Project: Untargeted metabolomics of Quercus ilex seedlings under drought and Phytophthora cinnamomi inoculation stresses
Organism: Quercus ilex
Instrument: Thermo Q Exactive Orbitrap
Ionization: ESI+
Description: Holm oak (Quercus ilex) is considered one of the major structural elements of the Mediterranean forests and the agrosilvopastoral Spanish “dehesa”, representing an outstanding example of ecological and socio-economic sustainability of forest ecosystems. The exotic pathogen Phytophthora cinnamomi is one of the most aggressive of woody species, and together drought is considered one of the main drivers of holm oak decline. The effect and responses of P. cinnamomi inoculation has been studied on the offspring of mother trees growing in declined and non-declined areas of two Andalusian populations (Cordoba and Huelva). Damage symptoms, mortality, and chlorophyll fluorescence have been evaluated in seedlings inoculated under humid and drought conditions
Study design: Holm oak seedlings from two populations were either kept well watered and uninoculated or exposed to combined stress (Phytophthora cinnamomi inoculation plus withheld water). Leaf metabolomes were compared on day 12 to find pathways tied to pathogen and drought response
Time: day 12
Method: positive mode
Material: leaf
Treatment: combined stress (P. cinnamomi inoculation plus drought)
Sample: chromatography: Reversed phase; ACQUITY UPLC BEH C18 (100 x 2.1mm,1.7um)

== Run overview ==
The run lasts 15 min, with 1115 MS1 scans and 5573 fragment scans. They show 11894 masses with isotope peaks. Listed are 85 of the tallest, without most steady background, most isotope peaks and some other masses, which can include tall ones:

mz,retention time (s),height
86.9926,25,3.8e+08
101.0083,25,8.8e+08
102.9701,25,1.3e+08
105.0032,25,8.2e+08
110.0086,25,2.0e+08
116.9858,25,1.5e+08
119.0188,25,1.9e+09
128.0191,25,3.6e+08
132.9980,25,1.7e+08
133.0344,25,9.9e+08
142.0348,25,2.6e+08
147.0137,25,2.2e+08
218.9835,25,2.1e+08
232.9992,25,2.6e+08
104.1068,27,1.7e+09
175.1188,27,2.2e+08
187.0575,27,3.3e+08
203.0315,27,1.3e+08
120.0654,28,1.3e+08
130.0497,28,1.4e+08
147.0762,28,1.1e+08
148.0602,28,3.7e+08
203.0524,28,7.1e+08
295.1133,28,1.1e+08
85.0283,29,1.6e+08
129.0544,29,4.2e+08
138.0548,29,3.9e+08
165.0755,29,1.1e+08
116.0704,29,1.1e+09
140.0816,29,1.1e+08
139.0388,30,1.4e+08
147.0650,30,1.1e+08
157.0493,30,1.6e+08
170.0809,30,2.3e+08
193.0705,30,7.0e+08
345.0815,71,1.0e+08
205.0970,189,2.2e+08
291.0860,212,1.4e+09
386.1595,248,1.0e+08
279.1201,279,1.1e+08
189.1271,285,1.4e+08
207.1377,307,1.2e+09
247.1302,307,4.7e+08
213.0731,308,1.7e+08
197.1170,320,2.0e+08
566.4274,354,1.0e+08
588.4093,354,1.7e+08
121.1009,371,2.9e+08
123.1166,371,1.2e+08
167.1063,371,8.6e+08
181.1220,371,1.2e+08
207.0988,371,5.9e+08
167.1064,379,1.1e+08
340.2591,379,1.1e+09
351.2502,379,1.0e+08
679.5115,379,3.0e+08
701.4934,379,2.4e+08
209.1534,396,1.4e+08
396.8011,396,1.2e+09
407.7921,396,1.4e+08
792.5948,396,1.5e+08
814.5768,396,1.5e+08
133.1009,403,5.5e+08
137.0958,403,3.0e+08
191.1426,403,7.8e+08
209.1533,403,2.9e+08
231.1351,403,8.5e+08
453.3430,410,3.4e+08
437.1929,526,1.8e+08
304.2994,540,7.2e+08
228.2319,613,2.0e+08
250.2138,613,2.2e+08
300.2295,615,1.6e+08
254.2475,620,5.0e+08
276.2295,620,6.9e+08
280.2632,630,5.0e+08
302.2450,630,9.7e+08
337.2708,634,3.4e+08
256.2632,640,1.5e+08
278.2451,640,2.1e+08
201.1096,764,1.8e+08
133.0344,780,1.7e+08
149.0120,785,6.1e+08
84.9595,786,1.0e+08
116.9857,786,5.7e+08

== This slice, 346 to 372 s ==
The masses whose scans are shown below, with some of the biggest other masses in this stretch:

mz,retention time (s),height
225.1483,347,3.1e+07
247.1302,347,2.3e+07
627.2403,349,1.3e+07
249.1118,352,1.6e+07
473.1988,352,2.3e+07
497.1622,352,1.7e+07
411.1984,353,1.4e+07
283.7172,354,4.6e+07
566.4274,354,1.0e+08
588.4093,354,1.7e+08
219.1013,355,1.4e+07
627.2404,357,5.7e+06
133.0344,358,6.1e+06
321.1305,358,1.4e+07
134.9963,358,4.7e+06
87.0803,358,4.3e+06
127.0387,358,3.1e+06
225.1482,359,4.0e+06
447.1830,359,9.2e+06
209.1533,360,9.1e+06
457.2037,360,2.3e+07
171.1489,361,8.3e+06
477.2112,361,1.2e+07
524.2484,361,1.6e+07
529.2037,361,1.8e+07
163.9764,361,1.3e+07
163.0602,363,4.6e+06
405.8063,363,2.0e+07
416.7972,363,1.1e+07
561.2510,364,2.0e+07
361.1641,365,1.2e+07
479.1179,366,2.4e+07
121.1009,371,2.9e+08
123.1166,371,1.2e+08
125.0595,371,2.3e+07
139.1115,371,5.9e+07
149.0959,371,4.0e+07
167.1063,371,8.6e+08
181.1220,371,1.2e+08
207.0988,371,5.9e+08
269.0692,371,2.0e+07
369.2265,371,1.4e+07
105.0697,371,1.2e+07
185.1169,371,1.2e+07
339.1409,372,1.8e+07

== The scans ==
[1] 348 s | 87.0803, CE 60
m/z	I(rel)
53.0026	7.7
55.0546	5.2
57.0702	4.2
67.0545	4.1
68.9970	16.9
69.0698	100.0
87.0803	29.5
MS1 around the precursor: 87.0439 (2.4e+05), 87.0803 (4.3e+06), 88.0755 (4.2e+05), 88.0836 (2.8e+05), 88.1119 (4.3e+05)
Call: The ion is C5H11O+.
Assigned peaks:
- 55.0546: C4H7+ loss of CH4O
- 57.0702: C4H9+ loss of CH2O
- 69.0698: C5H9+ loss of H2O
- 87.0803: precursor

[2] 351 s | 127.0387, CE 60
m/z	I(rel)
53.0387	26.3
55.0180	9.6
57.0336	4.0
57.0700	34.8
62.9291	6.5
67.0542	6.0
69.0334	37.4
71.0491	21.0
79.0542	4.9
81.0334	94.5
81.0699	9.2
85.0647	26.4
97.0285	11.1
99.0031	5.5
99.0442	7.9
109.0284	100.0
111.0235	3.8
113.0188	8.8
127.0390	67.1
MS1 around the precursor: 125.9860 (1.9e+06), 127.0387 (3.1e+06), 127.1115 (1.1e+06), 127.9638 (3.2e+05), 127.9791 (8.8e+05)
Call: The ion is C6H7O3+.
Assigned peaks:
- 53.0387: C4H5+ loss of C2H2O3
- 55.0180: C3H3O+ loss of C3H4O2
- 69.0334: C4H5O+ loss of C2H2O2
- 71.0491: C4H7O+ loss of C2O2
- 81.0334: C5H5O+ loss of CH2O2
- 97.0285: C5H5O2+ loss of CH2O
- 99.0442: C5H7O2+ loss of CO
- 109.0284: C6H5O2+ loss of H2O
- 127.0390: precursor

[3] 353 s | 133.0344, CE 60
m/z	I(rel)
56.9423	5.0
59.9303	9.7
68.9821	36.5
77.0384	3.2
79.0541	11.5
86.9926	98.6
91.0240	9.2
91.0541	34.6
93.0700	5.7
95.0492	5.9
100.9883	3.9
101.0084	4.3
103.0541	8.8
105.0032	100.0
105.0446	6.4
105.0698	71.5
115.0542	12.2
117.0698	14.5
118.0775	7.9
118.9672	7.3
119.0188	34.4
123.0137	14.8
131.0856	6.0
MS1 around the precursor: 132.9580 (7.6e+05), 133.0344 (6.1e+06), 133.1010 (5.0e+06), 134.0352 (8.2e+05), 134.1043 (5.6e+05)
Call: Reads as magnesium adduct ion (MgC3H9O4+). The spectrum may be mixed.

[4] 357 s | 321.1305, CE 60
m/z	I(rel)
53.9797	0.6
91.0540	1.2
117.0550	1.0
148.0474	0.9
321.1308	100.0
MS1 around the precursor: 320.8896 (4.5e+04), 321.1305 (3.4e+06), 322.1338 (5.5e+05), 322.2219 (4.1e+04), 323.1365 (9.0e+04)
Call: Ion formula probably C15H22NaO6+. A better scan would help confirm this.
Assigned peaks:
- 91.0540: C7H7+
- 117.0550: C5H9O3+
- 321.1308: precursor

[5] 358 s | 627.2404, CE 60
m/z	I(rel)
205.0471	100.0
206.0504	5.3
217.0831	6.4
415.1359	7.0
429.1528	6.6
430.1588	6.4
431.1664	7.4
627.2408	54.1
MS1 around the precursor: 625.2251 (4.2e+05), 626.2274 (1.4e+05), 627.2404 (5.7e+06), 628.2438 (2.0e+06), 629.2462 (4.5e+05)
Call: Ion C31H40NaO12+, likely [M+Na]+ of C31H40O12; structure open.
Candidates for C31H40O12 [M+Na]+, with the chance of each:
- COc1cc(C(O)C(CO)Oc2c(OC)cc(C(O)C(CO)Oc3ccc(CCCO)cc3OC)cc2OC)ccc1O (in silico) 0.16
- COc1cc(C(O)C(CO)Oc2ccc(C(O)C(CO)Oc3c(OC)cc(CCCO)cc3OC)cc2OC)ccc1O 0.15
- not listed 0.69
Assigned peaks:
- 205.0471: C9H10NaO4+
- 217.0831: C11H14NaO3+
- 415.1359: C20H24NaO8+
- 431.1664: C21H28NaO8+
- 627.2408: precursor

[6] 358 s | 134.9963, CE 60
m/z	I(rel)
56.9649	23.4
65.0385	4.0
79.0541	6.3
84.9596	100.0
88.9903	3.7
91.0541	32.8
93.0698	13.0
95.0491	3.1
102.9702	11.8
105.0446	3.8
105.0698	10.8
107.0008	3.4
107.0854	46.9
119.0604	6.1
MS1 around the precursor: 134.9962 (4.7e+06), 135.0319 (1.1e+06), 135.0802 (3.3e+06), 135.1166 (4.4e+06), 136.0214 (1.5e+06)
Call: Likely inorganic or metal-containing ion. The spectrum may be mixed.

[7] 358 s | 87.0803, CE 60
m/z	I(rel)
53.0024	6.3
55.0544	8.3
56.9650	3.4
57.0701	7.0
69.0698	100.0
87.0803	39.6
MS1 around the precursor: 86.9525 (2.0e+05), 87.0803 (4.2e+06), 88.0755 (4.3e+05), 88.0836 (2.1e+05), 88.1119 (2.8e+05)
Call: Ion C5H11O+, likely [M+H]+ of C5H10O; structure open.
Candidates for C5H10O [M+H]+, with the chance of each:
- Cyclopentanol, OC1CCCC1 0.25
- 2-Methyltetrahydrofuran, CC1CCCO1 0.05
- Isoprenol, C=C(C)CCO 0.04
- Tetrahydropyran, C1CCOCC1 0.03
- not listed 0.63
Assigned peaks:
- 55.0544: C4H7+ loss of CH4O
- 57.0701: C4H9+ loss of CH2O
- 69.0698: C5H9+ loss of H2O
- 87.0803: precursor

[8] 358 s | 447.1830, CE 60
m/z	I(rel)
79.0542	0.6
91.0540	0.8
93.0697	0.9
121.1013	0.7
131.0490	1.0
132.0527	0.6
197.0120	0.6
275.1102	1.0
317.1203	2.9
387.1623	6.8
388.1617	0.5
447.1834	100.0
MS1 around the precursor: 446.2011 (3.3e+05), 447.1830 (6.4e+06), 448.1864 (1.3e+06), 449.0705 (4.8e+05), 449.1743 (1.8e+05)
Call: Ion C18H32NaO11+, likely [M+Na]+ of C18H32O11; structure open.
Assigned peaks:
- 79.0542: C6H7+
- 91.0540: C7H7+
- 93.0697: C7H9+
- 121.1013: C9H13+
- 131.0490: C9H7O+
- 275.1102: C10H20NaO7+
- 317.1203: C12H22NaO8+
- 387.1623: C16H28NaO9+ loss of C2H4O2
- 447.1834: precursor

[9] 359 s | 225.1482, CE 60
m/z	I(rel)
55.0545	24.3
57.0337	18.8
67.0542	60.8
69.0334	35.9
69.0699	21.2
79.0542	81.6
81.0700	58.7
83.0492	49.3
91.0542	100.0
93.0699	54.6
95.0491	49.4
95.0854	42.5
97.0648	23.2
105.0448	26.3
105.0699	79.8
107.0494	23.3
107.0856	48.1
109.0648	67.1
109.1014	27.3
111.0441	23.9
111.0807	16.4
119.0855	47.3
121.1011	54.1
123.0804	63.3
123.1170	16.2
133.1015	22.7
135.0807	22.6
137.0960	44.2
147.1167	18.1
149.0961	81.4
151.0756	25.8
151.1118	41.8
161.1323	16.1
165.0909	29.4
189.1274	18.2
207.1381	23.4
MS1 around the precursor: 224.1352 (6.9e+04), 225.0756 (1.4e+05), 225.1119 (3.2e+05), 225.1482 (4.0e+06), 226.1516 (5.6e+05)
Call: Ion C13H21O3+, likely [M+H]+ of C13H20O3; structure open.
Assigned peaks:
- 55.0545: C4H7+
- 57.0337: C3H5O+
- 67.0542: C5H7+
- 69.0334: C4H5O+
- 69.0699: C5H9+
- 79.0542: C6H7+
- 81.0700: C6H9+
- 83.0492: C5H7O+
- 91.0542: C7H7+
- 93.0699: C7H9+
- 95.0491: C6H7O+
- 95.0854: C7H11+
- 97.0648: C6H9O+
- 105.0699: C8H9+
- 107.0494: C7H7O+
- 107.0856: C8H11+
- 109.0648: C7H9O+
- 109.1014: C8H13+
- 111.0441: C6H7O2+
- 111.0807: C7H11O+
- 119.0855: C9H11+
- 121.1011: C9H13+
- 123.0804: C8H11O+
- 123.1170: C9H15+
- 133.1015: C10H13+ loss of C3H8O3
- 135.0807: C9H11O+ loss of C4H10O2
- 137.0960: C9H13O+ loss of C4H8O2
- 147.1167: C11H15+ loss of C2H6O3
- 149.0961: C10H13O+ loss of C3H8O2
- 151.0756: C9H11O2+ loss of C4H10O
- 151.1118: C10H15O+ loss of C3H6O2
- 161.1323: C12H17+ loss of CH2O2 + H2O
- 165.0909: C10H13O2+ loss of C3H8O
- 189.1274: C13H17O+ loss of 2 H2O
- 207.1381: C13H19O2+ loss of H2O

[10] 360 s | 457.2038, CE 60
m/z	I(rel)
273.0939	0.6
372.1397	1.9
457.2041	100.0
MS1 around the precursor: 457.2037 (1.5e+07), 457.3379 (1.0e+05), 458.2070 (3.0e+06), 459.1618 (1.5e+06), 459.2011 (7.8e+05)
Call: Ion formula probably C20H34NaO10+. Another ion of the same compound would help confirm this.
Assigned peaks:
- 273.0939: C10H18NaO7+
- 457.2041: precursor

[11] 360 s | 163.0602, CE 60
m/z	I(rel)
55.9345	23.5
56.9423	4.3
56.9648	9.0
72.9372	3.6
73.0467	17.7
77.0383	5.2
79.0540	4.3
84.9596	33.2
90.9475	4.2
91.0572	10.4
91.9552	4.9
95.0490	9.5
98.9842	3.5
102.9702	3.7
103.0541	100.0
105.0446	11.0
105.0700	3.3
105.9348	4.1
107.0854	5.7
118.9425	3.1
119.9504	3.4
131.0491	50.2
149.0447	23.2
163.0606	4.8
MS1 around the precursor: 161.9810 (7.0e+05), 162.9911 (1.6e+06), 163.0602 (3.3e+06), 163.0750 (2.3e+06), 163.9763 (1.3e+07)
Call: Small ions: 149.0447 C5H9O5+, 105.0446 C6H5N2+, 95.0490 C6H7O+. No formula scored well. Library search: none. The spectrum may be mixed.

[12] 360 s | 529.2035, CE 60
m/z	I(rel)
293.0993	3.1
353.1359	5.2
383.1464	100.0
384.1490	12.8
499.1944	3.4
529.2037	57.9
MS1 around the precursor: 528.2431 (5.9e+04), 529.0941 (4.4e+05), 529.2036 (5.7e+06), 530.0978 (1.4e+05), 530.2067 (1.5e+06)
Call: Likely Icariside E4, COc1cc(C2Oc3c(OC)cc(CCCO)cc3C2CO)ccc1OC1OC(C)C(O)C(O)C1O or a close isomer (C26H34O10, [M+Na]+).
Assigned peaks:
- 353.1359: C19H22NaO5+
- 383.1464: C20H24NaO6+
- 529.2037: precursor

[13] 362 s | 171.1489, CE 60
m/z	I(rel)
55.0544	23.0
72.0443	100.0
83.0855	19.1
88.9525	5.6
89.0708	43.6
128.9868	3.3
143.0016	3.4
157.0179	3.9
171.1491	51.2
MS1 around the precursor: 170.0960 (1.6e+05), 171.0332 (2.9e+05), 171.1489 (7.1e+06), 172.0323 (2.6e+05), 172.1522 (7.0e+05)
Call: Tentatively 3-Cyclohexyl-1,1-dimethylurea, CN(C)C(=O)NC1CCCCC1 (C9H18N2O, [M+H]+).
Candidates for C9H18N2O [M+H]+, with the chance of each:
- 3-Cyclohexyl-1,1-dimethylurea, CN(C)C(=O)NC1CCCCC1 0.54
- not listed 0.46
Assigned peaks:
- 55.0544: C4H7+
- 72.0443: C3H6NO+ loss of C6H13N
- 83.0855: C6H11+ loss of C3H8N2O
- 89.0708: C3H9N2O+ loss of C6H10
- 171.1491: precursor

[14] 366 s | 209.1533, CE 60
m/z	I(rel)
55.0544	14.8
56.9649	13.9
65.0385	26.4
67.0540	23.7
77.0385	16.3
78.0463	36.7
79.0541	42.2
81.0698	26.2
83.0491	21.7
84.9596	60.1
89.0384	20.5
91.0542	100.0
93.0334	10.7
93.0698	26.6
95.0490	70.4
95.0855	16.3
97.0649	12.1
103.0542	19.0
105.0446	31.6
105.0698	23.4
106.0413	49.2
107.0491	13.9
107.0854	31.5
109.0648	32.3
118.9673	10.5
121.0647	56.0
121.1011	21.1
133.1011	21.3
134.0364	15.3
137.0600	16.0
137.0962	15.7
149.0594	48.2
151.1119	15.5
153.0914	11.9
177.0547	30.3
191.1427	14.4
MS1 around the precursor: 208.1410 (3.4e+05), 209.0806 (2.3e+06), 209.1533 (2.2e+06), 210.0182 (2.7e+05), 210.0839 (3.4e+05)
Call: Ion C13H21O2+, likely [M+H]+ of C13H20O2; structure open. The spectrum may be mixed.
Candidates for C13H20O2 [M+H]+, with the chance of each:
- CC(=O)C=CC12OC1(C)CCCC2(C)C 0.07
- hydroxy-beta-ionone, CC(=O)C=CC1=C(C)CC(O)CC1(C)C 0.06
- not listed 0.87
Assigned peaks:
- 55.0544: C4H7+
- 65.0385: C5H5+
- 67.0540: C5H7+
- 77.0385: C6H5+
- 78.0463: C6H6+•
- 79.0541: C6H7+
- 81.0698: C6H9+
- 83.0491: C5H7O+
- 89.0384: C7H5+
- 91.0542: C7H7+
- 93.0334: C6H5O+
- 93.0698: C7H9+
- 95.0490: C6H7O+
- 95.0855: C7H11+
- 97.0649: C6H9O+
- 103.0542: C8H7+
- 105.0698: C8H9+
- 106.0413: C7H6O+•
- 107.0491: C7H7O+
- 107.0854: C8H11+
- 109.0648: C7H9O+
- 121.0647: C8H9O+ loss of C5H12O
- 121.1011: C9H13+ loss of C4H8O2
- 133.1011: C10H13+ loss of C3H8O2
- 137.0600: C8H9O2+ loss of C5H12
- 137.0962: C9H13O+ loss of C4H8O
- 151.1119: C10H15O+ loss of C3H6O
- 153.0914: C9H13O2+ loss of C4H8
- 191.1427: C13H19O+ loss of H2O

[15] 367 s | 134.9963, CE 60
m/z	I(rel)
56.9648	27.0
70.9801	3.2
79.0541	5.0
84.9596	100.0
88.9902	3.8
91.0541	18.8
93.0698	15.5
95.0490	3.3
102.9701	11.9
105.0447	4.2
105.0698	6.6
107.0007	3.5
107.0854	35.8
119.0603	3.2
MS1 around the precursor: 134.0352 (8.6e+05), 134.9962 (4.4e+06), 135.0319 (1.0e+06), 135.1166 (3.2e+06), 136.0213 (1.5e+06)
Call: Reads as calcium adduct ion (CaC2H7O4+). The spectrum may be mixed.

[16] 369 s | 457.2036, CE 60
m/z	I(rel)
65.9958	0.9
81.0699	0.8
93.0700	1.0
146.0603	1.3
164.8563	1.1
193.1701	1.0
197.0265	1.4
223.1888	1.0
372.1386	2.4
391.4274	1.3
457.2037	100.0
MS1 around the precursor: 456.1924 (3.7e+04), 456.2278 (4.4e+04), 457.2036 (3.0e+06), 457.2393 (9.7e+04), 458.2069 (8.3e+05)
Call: Ion formula probably C20H34NaO10+. Another ion of the same compound would help confirm this.

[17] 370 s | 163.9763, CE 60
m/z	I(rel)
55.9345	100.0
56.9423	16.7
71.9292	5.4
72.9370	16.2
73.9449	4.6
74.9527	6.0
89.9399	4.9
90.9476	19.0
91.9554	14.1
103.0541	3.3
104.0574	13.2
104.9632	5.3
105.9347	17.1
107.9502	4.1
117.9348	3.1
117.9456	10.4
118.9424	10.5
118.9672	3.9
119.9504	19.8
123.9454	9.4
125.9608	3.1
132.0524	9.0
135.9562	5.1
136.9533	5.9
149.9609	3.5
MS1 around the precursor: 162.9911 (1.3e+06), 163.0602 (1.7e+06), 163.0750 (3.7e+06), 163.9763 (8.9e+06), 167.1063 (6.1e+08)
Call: Likely inorganic or metal-containing ion.

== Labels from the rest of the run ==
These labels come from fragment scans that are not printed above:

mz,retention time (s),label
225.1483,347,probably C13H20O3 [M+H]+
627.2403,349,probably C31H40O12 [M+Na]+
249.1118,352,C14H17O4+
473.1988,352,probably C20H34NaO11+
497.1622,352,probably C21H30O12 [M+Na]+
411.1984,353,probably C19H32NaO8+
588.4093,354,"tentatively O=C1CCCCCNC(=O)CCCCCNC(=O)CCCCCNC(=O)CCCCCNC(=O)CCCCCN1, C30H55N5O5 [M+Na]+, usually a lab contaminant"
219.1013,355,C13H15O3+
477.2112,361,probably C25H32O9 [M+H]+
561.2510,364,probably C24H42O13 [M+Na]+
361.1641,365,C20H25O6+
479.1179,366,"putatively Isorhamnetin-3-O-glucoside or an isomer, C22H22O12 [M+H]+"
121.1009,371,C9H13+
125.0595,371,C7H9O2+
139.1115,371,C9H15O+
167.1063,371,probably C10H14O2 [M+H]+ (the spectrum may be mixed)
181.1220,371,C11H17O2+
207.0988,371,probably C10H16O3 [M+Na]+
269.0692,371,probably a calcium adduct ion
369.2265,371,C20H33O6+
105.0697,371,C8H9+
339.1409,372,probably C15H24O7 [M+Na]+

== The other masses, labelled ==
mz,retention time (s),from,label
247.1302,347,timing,probably [M+Na]+ of the molecule that gives 225.1483 (C13H20O3)
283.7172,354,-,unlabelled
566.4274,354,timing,"probably [M+H]+ of the molecule that gives 588.4093 (C30H55N5O5), usually a lab contaminant"
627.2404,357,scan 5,probably C31H40O12 [M+Na]+
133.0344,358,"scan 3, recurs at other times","probably a magnesium adduct ion (perhaps background, or a peak's tail)"
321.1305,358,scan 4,tentatively C15H22NaO6+
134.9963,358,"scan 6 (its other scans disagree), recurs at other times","probably an inorganic or metal-containing ion (perhaps background, or a peak's tail)"
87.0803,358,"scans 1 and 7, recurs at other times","probably C5H10O [M+H]+ (perhaps background, or a peak's tail)"
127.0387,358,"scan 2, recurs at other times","C6H7O3+ (perhaps background, or a peak's tail)"
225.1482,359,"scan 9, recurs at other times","probably C13H20O3 [M+H]+ (perhaps background, or a peak's tail)"
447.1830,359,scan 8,probably C18H32O11 [M+Na]+
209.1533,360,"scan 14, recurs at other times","probably C13H20O2 [M+H]+ (the spectrum may be mixed) (perhaps background, or a peak's tail)"
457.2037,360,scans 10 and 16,tentatively C20H34NaO10+
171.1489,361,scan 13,"tentatively 3-Cyclohexyl-1,1-dimethylurea, C9H18N2O [M+H]+"
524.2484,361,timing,probably [M+NH4]+ of the molecule that gives 529.2037 (likely Icariside E4 or an isomer)
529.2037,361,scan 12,"likely Icariside E4 or an isomer, C26H34O10 [M+Na]+"
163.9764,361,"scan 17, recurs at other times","probably an inorganic or metal-containing ion (perhaps background, or a peak's tail)"
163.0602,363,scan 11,unlabelled
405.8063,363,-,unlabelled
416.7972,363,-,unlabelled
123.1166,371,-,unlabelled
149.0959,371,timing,probably [M+H-2H2O]+ of the molecule that gives 207.0988 (C10H16O3)
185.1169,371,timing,probably [M+H]+ of the molecule that gives 207.0988 (C10H16O3)

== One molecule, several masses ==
- At 347 s, 2 masses probably come from one molecule, C13H20O3: 225.1483 [M+H]+ and 247.1302 [M+Na]+.
- At 354 s, 2 masses probably come from one molecule, tentatively O=C1CCCCCNC(=O)CCCCCNC(=O)CCCCCNC(=O)CCCCCNC(=O)CCCCCN1 (C30H55N5O5), usually a lab contaminant: 588.4093 [M+Na]+ and 566.4274 [M+H]+.
- At 361 s, 2 masses probably come from one molecule, likely Icariside E4 or an isomer (C26H34O10): 529.2037 [M+Na]+ and 524.2484 [M+NH4]+.
- At 371 s, 3 masses probably come from one molecule, C10H16O3: 207.0988 [M+Na]+, 185.1169 [M+H]+ and 149.0959 [M+H-2H2O]+.